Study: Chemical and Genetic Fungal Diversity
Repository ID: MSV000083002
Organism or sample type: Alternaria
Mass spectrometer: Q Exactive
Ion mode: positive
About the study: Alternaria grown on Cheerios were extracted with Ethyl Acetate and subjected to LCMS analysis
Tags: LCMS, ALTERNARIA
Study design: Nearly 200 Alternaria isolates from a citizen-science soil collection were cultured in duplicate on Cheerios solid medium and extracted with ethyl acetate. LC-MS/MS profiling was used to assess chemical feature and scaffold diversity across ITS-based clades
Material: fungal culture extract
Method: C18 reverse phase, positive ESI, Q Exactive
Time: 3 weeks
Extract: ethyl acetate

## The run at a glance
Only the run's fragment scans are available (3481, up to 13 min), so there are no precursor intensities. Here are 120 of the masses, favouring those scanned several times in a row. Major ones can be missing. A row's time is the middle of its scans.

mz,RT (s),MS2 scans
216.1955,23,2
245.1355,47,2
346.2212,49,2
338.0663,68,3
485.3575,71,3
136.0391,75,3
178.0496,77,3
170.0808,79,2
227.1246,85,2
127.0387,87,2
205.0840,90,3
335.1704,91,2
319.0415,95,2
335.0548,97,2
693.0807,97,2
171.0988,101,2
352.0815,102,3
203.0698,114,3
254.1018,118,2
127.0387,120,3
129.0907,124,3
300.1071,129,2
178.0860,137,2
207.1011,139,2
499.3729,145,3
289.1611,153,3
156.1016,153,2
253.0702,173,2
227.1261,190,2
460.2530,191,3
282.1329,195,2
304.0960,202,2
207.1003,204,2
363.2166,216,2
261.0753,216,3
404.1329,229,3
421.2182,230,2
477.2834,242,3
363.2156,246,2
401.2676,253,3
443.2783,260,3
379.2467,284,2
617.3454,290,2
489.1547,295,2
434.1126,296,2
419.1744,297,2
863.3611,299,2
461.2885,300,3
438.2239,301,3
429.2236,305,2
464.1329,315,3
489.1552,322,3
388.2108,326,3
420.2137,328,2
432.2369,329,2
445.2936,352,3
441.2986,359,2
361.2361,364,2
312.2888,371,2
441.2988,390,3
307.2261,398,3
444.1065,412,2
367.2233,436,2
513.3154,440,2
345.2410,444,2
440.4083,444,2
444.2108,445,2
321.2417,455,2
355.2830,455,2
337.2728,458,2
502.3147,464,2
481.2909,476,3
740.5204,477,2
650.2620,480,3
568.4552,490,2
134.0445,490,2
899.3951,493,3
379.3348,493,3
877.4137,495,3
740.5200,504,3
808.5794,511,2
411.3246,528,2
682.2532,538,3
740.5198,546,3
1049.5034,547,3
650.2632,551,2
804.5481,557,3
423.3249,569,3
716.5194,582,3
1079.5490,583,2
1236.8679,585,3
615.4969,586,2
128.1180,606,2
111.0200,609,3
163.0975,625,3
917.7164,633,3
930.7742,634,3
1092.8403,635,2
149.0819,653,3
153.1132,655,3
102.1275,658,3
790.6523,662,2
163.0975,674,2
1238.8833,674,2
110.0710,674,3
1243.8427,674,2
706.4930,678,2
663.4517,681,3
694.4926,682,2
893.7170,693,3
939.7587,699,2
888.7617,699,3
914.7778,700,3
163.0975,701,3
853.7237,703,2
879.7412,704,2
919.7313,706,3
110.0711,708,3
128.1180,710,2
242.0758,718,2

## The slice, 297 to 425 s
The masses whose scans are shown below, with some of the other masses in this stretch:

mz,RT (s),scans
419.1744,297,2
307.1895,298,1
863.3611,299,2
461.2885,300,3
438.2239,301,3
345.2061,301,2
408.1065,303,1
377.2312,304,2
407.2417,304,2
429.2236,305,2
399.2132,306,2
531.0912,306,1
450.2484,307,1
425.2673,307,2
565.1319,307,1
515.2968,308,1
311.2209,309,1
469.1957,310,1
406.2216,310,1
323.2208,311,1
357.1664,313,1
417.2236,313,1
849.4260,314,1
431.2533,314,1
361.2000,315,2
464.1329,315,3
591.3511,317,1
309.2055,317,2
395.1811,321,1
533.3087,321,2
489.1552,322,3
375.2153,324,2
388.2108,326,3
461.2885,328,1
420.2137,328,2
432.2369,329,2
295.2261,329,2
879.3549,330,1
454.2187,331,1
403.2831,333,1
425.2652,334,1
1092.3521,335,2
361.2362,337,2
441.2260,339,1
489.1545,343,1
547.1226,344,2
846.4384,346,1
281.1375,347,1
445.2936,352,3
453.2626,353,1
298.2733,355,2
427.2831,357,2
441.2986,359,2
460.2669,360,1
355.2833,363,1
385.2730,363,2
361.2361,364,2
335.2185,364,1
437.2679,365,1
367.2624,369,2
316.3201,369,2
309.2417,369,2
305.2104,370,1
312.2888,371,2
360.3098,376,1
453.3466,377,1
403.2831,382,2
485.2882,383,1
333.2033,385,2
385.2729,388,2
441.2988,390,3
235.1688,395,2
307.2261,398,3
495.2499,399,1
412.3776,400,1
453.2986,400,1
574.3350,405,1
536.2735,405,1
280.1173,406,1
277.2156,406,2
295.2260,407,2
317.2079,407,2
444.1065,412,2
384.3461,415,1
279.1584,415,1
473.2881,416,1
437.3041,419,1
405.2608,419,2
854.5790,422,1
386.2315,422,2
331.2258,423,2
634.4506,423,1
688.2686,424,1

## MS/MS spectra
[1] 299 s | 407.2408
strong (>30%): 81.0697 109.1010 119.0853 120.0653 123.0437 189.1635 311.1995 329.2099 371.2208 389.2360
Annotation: C23H35O6+; most likely C23H34O6 as [M+H]+. No structure assigned. Confidence 0.96.
Peaks:
  81.0697: C6H9+
  109.1010: C8H13+
  119.0853: C9H11+
  123.0437: C7H7O2+
  189.1635: C14H21+
  311.1995: C21H27O2+
  329.2099: C21H29O3+ (C2H6O3 lost)
  371.2208: C23H31O4+ (2 H2O lost)

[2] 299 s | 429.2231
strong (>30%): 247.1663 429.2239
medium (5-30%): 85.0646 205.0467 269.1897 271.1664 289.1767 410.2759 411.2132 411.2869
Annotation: Appears at about the same time as scan 1, and together they fit one molecule, C23H34O6, as [M+H]+ there and [M+Na]+ here. So this ion is probably C23H34NaO6+.
Peaks:
  85.0646: C5H9O+
  205.0467: C9H10NaO4+
  247.1663: C14H24NaO2+
  269.1897: C19H25O+
  271.1664: C16H24NaO2+
  289.1767: C16H26NaO3+
  411.2132: C23H32NaO5+ (H2O lost)
  429.2239: precursor

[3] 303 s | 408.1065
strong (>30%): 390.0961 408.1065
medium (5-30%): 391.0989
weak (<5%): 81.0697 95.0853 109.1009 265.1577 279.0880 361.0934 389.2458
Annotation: Ion formula probably C22H18NO7+. Confidence 0.68.
Peaks:
  390.0961: C22H16NO6+ (H2O lost)
  408.1065: precursor

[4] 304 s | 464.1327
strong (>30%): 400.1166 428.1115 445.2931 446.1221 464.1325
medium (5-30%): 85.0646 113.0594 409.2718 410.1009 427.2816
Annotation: C25H22NO8+; most likely C25H21NO8 as [M+H]+. No structure assigned. Confidence 0.95.
Candidates for C25H21NO8 [M+H]+, with the chance of each:
  Cc1cc2cc3c(c(O)c2c(=O)[nH]1)-c1c(c(O)c2oc4c(c(=O)c2c1O)C(O)CCC4O)CC3 (in silico) 0.05
  COc1c2c(c(O)c3c(=O)c4c(oc13)C(O)CCC4O)-c1c(cc3cc[nH]c(=O)c3c1O)CC2 (in silico) 0.05
  other 0.90
Peaks:
  85.0646: C5H9O+
  113.0594: C6H9O2+
  400.1166: C24H18NO5+ (CH2O2 + H2O lost)
  410.1009: C25H16NO5+ (3 H2O lost)
  428.1115: C25H18NO6+ (2 H2O lost)
  446.1221: C25H20NO7+ (H2O lost)
  464.1325: precursor

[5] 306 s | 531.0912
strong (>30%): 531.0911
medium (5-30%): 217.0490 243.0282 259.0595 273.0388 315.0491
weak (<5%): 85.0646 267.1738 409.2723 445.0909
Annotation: Ion formula C28H19O11+; adduct and structure open. Confidence 0.93.
Peaks:
  217.0490: C12H9O4+
  243.0282: C13H7O5+
  259.0595: C14H11O5+
  273.0388: C14H9O6+
  315.0491: C16H11O7+
  445.0909: C25H17O8+ (C3H2O3 lost)
  531.0911: precursor

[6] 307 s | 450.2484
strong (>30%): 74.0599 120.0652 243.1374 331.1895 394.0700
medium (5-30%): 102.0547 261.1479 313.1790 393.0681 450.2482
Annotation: C24H36NO7+; most likely C24H35NO7 as [M+H]+. No structure assigned. Confidence 0.93.
Peaks:
  74.0599: C3H8NO+
  102.0547: C4H8NO2+
  120.0652: C4H10NO3+
  243.1374: C16H19O2+
  261.1479: C16H21O3+
  313.1790: C20H25O3+
  331.1895: C20H27O4+
  450.2482: precursor

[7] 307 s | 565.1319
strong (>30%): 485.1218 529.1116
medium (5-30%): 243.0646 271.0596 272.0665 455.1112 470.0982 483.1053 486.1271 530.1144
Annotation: C29H25O12+; most likely C29H24O12 as [M+H]+. No structure assigned. Confidence 0.99.
Candidates for C29H24O12 [M+H]+, with the chance of each:
  COc1cc(O)c(C(=O)O)c(-c2c(C)cc(O)c(O)c2-c2c(O)c(O)cc(C)c2-c2cc(O)cc(O)c2C(=O)O)c1 (in silico) 0.13
  other 0.87
Peaks:
  243.0646: C14H11O4+
  271.0596: C15H11O5+
  455.1112: C27H19O7+
  483.1053: C28H19O8+
  485.1218: C28H21O8+ (CH4O4 lost)
  529.1116: C29H21O10+ (2 H2O lost)

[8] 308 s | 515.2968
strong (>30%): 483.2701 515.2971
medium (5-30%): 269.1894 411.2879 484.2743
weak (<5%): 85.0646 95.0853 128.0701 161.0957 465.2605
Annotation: C28H44NaO7+; most likely C28H44O7 as [M+Na]+. No structure assigned. Confidence 0.92.
Peaks:
  85.0646: C5H9O+
  95.0853: C7H11+
  161.0957: C11H13O+
  269.1894: C19H25O+
  411.2879: C27H39O3+
  483.2701: C27H40NaO6+ (CH4O lost)
  515.2971: precursor

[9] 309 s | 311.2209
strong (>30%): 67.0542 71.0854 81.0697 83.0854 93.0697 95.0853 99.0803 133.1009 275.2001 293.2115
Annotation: Ion formula C18H31O4+; adduct and structure open. Confidence 1.00.
Peaks:
  67.0542: C5H7+
  71.0854: C5H11+
  81.0697: C6H9+
  83.0854: C6H11+
  93.0697: C7H9+
  95.0853: C7H11+
  99.0803: C6H11O+
  133.1009: C10H13+
  275.2001: C18H27O2+ (2 H2O lost)
  293.2115: C18H29O3+ (H2O lost)

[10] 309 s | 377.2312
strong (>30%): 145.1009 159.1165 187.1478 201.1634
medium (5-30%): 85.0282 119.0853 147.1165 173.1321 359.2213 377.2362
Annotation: Ion formula C22H33O5+; adduct and structure open. Confidence 1.00.
Peaks:
  85.0282: C4H5O2+
  119.0853: C9H11+
  145.1009: C11H13+
  147.1165: C11H15+
  159.1165: C12H15+
  173.1321: C13H17+
  187.1478: C14H19+
  201.1634: C15H21+
  359.2213: C22H31O4+ (H2O lost)

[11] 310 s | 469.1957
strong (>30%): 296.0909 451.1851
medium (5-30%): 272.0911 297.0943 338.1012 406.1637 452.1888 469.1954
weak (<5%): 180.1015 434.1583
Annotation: C25H29N2O7+; most likely C25H28N2O7 as [M+H]+. No structure assigned. Confidence 0.90.
Peaks:
  180.1015: C10H14NO2+
  272.0911: C15H14NO4+
  296.0909: C17H14NO4+
  338.1012: C19H16NO5+
  406.1637: C24H24NO5+ (CH5NO2 lost)
  451.1851: C25H27N2O6+ (H2O lost)
  469.1954: precursor

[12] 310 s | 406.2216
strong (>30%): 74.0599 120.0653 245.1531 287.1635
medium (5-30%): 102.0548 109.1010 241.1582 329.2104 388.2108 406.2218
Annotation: C22H32NO6+; most likely C22H31NO6 as [M+H]+. No structure assigned. Confidence 0.78. Class: Carboxylic acids and derivatives.
Peaks:
  74.0599: C3H8NO+
  102.0548: C4H8NO2+
  109.1010: C8H13+
  120.0653: C4H10NO3+
  241.1582: C17H21O+
  245.1531: C16H21O2+
  287.1635: C18H23O3+
  329.2104: C21H29O3+ (CH3NO3 lost)
  388.2108: C22H30NO5+ (H2O lost)
  406.2218: precursor

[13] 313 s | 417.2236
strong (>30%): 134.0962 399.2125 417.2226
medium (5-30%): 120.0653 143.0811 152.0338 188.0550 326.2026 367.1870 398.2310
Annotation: Ion formula C22H34NaO6+; adduct and structure open. A better scan would help confirm this.

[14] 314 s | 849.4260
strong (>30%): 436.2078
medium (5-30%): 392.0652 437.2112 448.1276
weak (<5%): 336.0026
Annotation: Ion formula probably C48H62N2NaO10+. Another ion of the same compound would help confirm this. Confidence 0.76.
Peaks:
  392.0652: C23H13NaO5+•
  436.2078: C24H31NNaO5+
  448.1276: C27H21NaO5+•

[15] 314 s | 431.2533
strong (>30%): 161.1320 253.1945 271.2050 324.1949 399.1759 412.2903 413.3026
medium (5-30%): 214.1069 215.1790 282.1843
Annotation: Ion formula C24H35N2O5+; adduct and structure open. Confidence 0.93.
Peaks:
  161.1320: C12H17+
  214.1069: C10H16NO4+
  215.1790: C16H23+
  253.1945: C19H25+
  271.2050: C19H27O+
  282.1843: C19H24NO+
  324.1949: C21H26NO2+

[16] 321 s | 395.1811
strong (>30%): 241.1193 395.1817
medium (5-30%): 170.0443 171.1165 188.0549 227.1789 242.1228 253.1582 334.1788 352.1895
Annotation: Fragments with one fitting formula: 171.1165 C13H15+, 170.0443 C7H8NO4+.

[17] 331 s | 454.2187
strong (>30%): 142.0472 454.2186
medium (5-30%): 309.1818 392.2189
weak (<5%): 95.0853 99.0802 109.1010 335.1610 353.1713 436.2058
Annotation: C24H33NNaO6+; most likely C24H33NO6 as [M+Na]+. No structure assigned. Confidence 0.98.
Peaks:
  95.0853: C7H11+
  99.0802: C6H11O+
  109.1010: C8H13+
  142.0472: C4H9NNaO3+
  309.1818: C19H26NaO2+
  335.1610: C20H24NaO3+
  353.1713: C20H26NaO4+
  392.2189: C23H31NNaO3+ (CH2O3 lost)
  454.2186: precursor

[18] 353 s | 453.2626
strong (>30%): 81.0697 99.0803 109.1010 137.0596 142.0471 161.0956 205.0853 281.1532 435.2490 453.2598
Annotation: Ion formula C28H37O5+; adduct and structure open. Confidence 0.98.
Peaks:
  81.0697: C6H9+
  99.0803: C6H11O+
  109.1010: C8H13+
  137.0596: C8H9O2+
  161.0956: C11H13O+
  205.0853: C12H13O3+
  281.1532: C19H21O2+
  453.2598: precursor

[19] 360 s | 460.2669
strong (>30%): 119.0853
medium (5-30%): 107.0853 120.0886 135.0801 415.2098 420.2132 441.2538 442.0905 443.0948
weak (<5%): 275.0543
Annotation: Ion formula probably C26H38NO6+. A better scan would help confirm this. Confidence 0.72.
Peaks:
  107.0853: C8H11+
  119.0853: C9H11+
  135.0801: C9H11O+
  275.0543: C14H11O6+
  415.2098: C24H31O6+ (C2H7N lost)

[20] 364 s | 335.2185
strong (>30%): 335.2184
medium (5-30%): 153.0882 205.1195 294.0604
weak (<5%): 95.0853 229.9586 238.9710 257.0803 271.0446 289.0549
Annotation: C18H32NaO4+; most likely C18H32O4 as [M+Na]+. No structure assigned. Confidence 0.97.
Peaks:
  95.0853: C7H11+
  153.0882: C7H14NaO2+
  205.1195: C11H18NaO2+
  335.2184: precursor

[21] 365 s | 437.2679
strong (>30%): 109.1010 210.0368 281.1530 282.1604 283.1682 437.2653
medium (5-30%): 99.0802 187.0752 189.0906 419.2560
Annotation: Ion formula C28H37O4+; adduct and structure open. Confidence 0.98.
Peaks:
  99.0802: C6H11O+
  109.1010: C8H13+
  187.0752: C12H11O2+
  189.0906: C12H13O2+
  281.1530: C19H21O2+
  282.1604: C19H22O2+•
  283.1682: C19H23O2+
  419.2560: C28H35O3+ (H2O lost)
  437.2653: precursor

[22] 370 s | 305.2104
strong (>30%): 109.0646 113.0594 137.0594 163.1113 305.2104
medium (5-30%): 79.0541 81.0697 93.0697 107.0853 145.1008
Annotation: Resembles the [M+H]+ spectrum of Nandrolone (CC12CCC3C4CCC(=O)C=C4CCC3C1CCC2O, m/z 275.2006); the precursor differs by +CH2O. Ion C19H29O3+, neutral C19H28O3. Treat the relationship as a lead only.
Peaks:
  79.0541: C6H7+
  81.0697: C6H9+
  93.0697: C7H9+
  107.0853: C8H11+
  109.0646: C7H9O+
  113.0594: C6H9O2+
  137.0594: C8H9O2+
  145.1008: C11H13+
  163.1113: C11H15O+
  305.2104: precursor

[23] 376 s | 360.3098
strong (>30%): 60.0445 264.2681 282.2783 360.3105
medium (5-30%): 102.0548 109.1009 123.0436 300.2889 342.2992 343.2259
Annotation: Ion formula C20H42NO4+; adduct and structure open. Confidence 1.00.
Peaks:
  60.0445: C2H6NO+
  102.0548: C4H8NO2+
  109.1009: C8H13+
  123.0436: C7H7O2+
  264.2681: C18H34N+
  282.2783: C18H36NO+ (C2H6O3 lost)
  300.2889: C18H38NO2+ (C2H4O2 lost)
  342.2992: C20H40NO3+ (H2O lost)
  360.3105: precursor

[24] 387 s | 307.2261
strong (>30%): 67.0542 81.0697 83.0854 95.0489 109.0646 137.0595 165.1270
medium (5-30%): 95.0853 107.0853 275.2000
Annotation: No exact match. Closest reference: FA 18:3;O ([M+H-H2O]+ 277.2162), shifted by +30.0106 (+CH2O). Ion formula C19H31O3+. The formula is firmer than the structure.
Peaks:
  67.0542: C5H7+
  81.0697: C6H9+
  83.0854: C6H11+
  95.0489: C6H7O+
  95.0853: C7H11+
  107.0853: C8H11+
  109.0646: C7H9O+
  137.0595: C8H9O2+
  165.1270: C11H17O+

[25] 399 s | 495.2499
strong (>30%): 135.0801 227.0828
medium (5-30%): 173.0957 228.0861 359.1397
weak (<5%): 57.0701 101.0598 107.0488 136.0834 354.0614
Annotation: C27H40ClO6+; most likely C27H39ClO6 as [M+H]+. No structure assigned. Confidence 0.97. Class: Benzene and substituted derivatives.
Candidates for C27H39ClO6 [M+H]+, with the chance of each:
  CCCCOCCOCC(O)COc1ccc(C(C)(C)c2ccc(OCC(O)CCl)cc2)cc1 (in silico) 0.22
  other 0.78
Peaks:
  135.0801: C9H11O+
  173.0957: C12H13O+
  227.0828: C12H16ClO2+

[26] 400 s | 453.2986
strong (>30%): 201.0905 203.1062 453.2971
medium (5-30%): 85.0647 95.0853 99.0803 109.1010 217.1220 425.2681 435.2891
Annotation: Ion formula C29H41O4+; adduct and structure open. Confidence 1.00.
Peaks:
  85.0647: C5H9O+
  95.0853: C7H11+
  99.0803: C6H11O+
  109.1010: C8H13+
  201.0905: C13H13O2+
  203.1062: C13H15O2+
  217.1220: C14H17O2+
  425.2681: C27H37O4+ (C2H4 lost)
  435.2891: C29H39O3+ (H2O lost)
  453.2971: precursor

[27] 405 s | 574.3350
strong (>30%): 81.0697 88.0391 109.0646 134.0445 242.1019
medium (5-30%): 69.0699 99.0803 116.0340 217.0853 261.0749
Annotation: Ion formula probably C32H48NO8+. Confidence 0.77.
Peaks:
  69.0699: C5H9+
  81.0697: C6H9+
  88.0391: C3H6NO2+
  99.0803: C6H11O+
  109.0646: C7H9O+
  116.0340: C4H6NO3+
  134.0445: C4H8NO4+
  217.0853: C13H13O3+
  242.1019: C11H16NO5+
  261.0749: C14H13O5+

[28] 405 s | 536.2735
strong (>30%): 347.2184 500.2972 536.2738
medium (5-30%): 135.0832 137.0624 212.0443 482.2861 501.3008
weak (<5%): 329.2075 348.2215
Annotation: C27H44ClNNaO6+; most likely C27H44ClNO6 as [M+Na]+. No structure assigned. Confidence 0.98.
Peaks:
  212.0443: C8H12ClNNaO2+
  329.2075: C19H30NaO3+
  347.2184: C19H32NaO4+
  500.2972: C27H43NNaO6+ (HCl lost)
  536.2738: precursor

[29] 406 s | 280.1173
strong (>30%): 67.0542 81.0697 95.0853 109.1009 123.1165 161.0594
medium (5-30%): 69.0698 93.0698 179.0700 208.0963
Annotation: Ion formula probably C14H18NO5+. Confidence 0.64.
Candidates for C14H17NO5 [M+H]+, with the chance of each:
  C=C1C(O)C2(C(=O)N1OC)C(=CCC)C=CC(=O)C2O 0.20
  other 0.80
Peaks:
  67.0542: C5H7+
  69.0698: C5H9+
  81.0697: C6H9+
  93.0698: C7H9+
  95.0853: C7H11+
  109.1009: C8H13+
  123.1165: C9H15+
  161.0594: C10H9O2+
  179.0700: C10H11O3+
  208.0963: C11H14NO3+ (C3H4O2 lost)

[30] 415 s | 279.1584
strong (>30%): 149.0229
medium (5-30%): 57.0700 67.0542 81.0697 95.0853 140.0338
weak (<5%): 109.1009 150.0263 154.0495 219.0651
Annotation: C16H22O4, [M+H]+: Dibutyl phthalate or an isomer (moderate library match). CCCCOC(=O)c1ccccc1C(=O)OCCCC The spectrum does not separate it from O=C1CCC2(CC1)OOC1(O2)C2CC3CC(C2)CC1C3. (Benzenoids / Benzene and substituted derivatives).
Peaks:
  57.0700: C4H9+
  67.0542: C5H7+
  81.0697: C6H9+
  95.0853: C7H11+
  109.1009: C8H13+
  149.0229: C8H5O3+

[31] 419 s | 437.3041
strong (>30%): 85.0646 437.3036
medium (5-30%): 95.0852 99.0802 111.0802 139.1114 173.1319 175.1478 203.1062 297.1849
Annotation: Ion formula C29H41O3+; adduct and structure open. Confidence 0.93.
Peaks:
  85.0646: C5H9O+
  95.0852: C7H11+
  99.0802: C6H11O+
  111.0802: C7H11O+
  139.1114: C9H15O+
  173.1319: C13H17+
  175.1478: C13H19+
  203.1062: C13H15O2+
  297.1849: C20H25O2+
  437.3036: precursor

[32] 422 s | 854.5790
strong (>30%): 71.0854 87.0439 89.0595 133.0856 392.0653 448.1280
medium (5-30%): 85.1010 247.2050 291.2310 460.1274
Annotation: Ion formula C43H84NO15+; adduct and structure open. Confidence 0.93.
Peaks:
  71.0854: C5H11+
  85.1010: C6H13+
  87.0439: C4H7O2+
  89.0595: C4H9O2+
  133.0856: C6H13O3+
  247.2050: C17H27O+
  291.2310: C19H31O2+
  392.0653: C10H18NO15+
  448.1280: C14H26NO15+
  460.1274: C15H26NO15+

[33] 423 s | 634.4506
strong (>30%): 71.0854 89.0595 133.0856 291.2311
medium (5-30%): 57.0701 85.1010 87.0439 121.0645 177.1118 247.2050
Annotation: Ion formula C33H64NO10+; adduct and structure open. Confidence 1.00.
Peaks:
  57.0701: C4H9+
  71.0854: C5H11+
  85.1010: C6H13+
  87.0439: C4H7O2+
  89.0595: C4H9O2+
  121.0645: C8H9O+
  133.0856: C6H13O3+
  177.1118: C8H17O4+
  247.2050: C17H27O+
  291.2311: C19H31O2+

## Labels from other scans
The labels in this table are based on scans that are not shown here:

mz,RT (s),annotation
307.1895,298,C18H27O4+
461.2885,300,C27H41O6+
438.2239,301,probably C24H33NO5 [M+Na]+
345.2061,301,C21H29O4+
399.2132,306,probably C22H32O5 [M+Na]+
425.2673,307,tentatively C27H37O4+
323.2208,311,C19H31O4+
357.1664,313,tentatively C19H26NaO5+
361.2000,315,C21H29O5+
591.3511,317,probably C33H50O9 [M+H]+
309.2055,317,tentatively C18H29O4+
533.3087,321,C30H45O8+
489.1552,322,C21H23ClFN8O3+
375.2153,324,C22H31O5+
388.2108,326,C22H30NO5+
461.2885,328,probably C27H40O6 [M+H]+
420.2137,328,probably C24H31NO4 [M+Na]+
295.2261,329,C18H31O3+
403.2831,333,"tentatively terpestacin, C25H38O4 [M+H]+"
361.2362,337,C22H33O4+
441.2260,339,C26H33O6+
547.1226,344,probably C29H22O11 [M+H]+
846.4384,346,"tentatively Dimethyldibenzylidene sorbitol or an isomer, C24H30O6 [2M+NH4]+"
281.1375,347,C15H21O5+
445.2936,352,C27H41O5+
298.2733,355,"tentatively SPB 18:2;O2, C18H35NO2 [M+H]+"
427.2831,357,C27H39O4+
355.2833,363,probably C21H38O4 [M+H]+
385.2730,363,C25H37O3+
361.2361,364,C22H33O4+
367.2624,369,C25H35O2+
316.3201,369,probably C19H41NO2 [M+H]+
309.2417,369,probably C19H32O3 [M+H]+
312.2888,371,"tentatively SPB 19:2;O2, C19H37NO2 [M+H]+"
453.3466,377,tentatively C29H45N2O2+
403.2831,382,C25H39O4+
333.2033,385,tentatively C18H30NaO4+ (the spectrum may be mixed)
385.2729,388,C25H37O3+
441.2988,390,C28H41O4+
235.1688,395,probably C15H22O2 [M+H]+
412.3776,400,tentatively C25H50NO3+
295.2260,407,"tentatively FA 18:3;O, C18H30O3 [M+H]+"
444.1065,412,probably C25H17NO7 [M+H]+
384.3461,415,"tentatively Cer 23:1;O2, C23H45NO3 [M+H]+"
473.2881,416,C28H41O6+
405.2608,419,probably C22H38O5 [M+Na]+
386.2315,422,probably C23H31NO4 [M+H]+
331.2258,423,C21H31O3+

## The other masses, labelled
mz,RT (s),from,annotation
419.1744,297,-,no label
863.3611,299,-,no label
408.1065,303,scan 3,tentatively C22H18NO7+
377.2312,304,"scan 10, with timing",probably [M+H]+ of the molecule that gives 399.2132 (C22H32O5)
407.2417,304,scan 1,probably C23H34O6 [M+H]+
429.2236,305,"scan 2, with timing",probably [M+Na]+ of the molecule that gives 407.2417 (C23H34O6)
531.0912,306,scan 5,C28H19O11+
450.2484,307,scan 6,probably C24H35NO7 [M+H]+
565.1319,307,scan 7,probably C29H24O12 [M+H]+
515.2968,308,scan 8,probably C28H44O7 [M+Na]+
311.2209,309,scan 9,C18H31O4+
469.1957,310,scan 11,probably C25H28N2O7 [M+H]+
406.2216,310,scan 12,probably C22H31NO6 [M+H]+
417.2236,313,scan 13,probably C22H34NaO6+
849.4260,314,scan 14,tentatively C48H62N2NaO10+
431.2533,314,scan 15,C24H35N2O5+
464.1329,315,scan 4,probably C25H21NO8 [M+H]+
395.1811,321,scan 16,no label
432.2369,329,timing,probably [M+H]+ of the molecule that gives 454.2187 (C24H33NO6)
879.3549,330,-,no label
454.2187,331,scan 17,probably C24H33NO6 [M+Na]+
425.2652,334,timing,probably [M+Na]+ of the molecule that gives 403.2831 (tentatively terpestacin)
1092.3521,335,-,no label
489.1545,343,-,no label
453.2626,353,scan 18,C28H37O5+
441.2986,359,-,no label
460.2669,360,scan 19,tentatively C26H38NO6+
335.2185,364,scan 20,probably C18H32O4 [M+Na]+
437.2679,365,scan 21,C28H37O4+
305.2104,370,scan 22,probably C19H28O3 [M+H]+
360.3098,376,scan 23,C20H42NO4+
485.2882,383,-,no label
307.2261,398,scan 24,C19H31O3+
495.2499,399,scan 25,probably C27H39ClO6 [M+H]+
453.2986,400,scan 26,C29H41O4+
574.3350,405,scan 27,tentatively C32H48NO8+
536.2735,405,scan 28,probably C27H44ClNO6 [M+Na]+
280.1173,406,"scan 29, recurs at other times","tentatively C14H18NO5+ (perhaps background, or a peak's tail)"
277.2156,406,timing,probably [M+H-H2O]+ of the molecule that gives 295.2260 (tentatively FA 18:3;O)
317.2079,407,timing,probably [M+Na]+ of the molecule that gives 295.2260 (tentatively FA 18:3;O)
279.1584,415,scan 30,"tentatively Dibutyl phthalate or an isomer, C16H22O4 [M+H]+, usually a lab contaminant"
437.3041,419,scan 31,C29H41O3+
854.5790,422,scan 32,"C43H84NO15+, in a PEG-type series, so probably a contaminant"
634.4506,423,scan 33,"C33H64NO10+, in a PEG-type series, so probably a contaminant"
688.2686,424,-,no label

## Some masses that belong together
- At 304 s, 2 masses probably come from one molecule, C23H34O6: 407.2417 [M+H]+ and 429.2236 [M+Na]+.
- At 306 s, 2 masses probably come from one molecule, C22H32O5: 399.2132 [M+Na]+ and 377.2312 [M+H]+.
- At 331 s, 2 masses probably come from one molecule, C24H33NO6: 454.2187 [M+Na]+ and 432.2369 [M+H]+.
- At 333 s, 2 masses probably come from one molecule, tentatively terpestacin (C25H38O4): 403.2831 [M+H]+ and 425.2652 [M+Na]+.
- At 407 s, 3 masses probably come from one molecule, tentatively FA 18:3;O (C18H30O3): 295.2260 [M+H]+, 317.2079 [M+Na]+ and 277.2156 [M+H-H2O]+.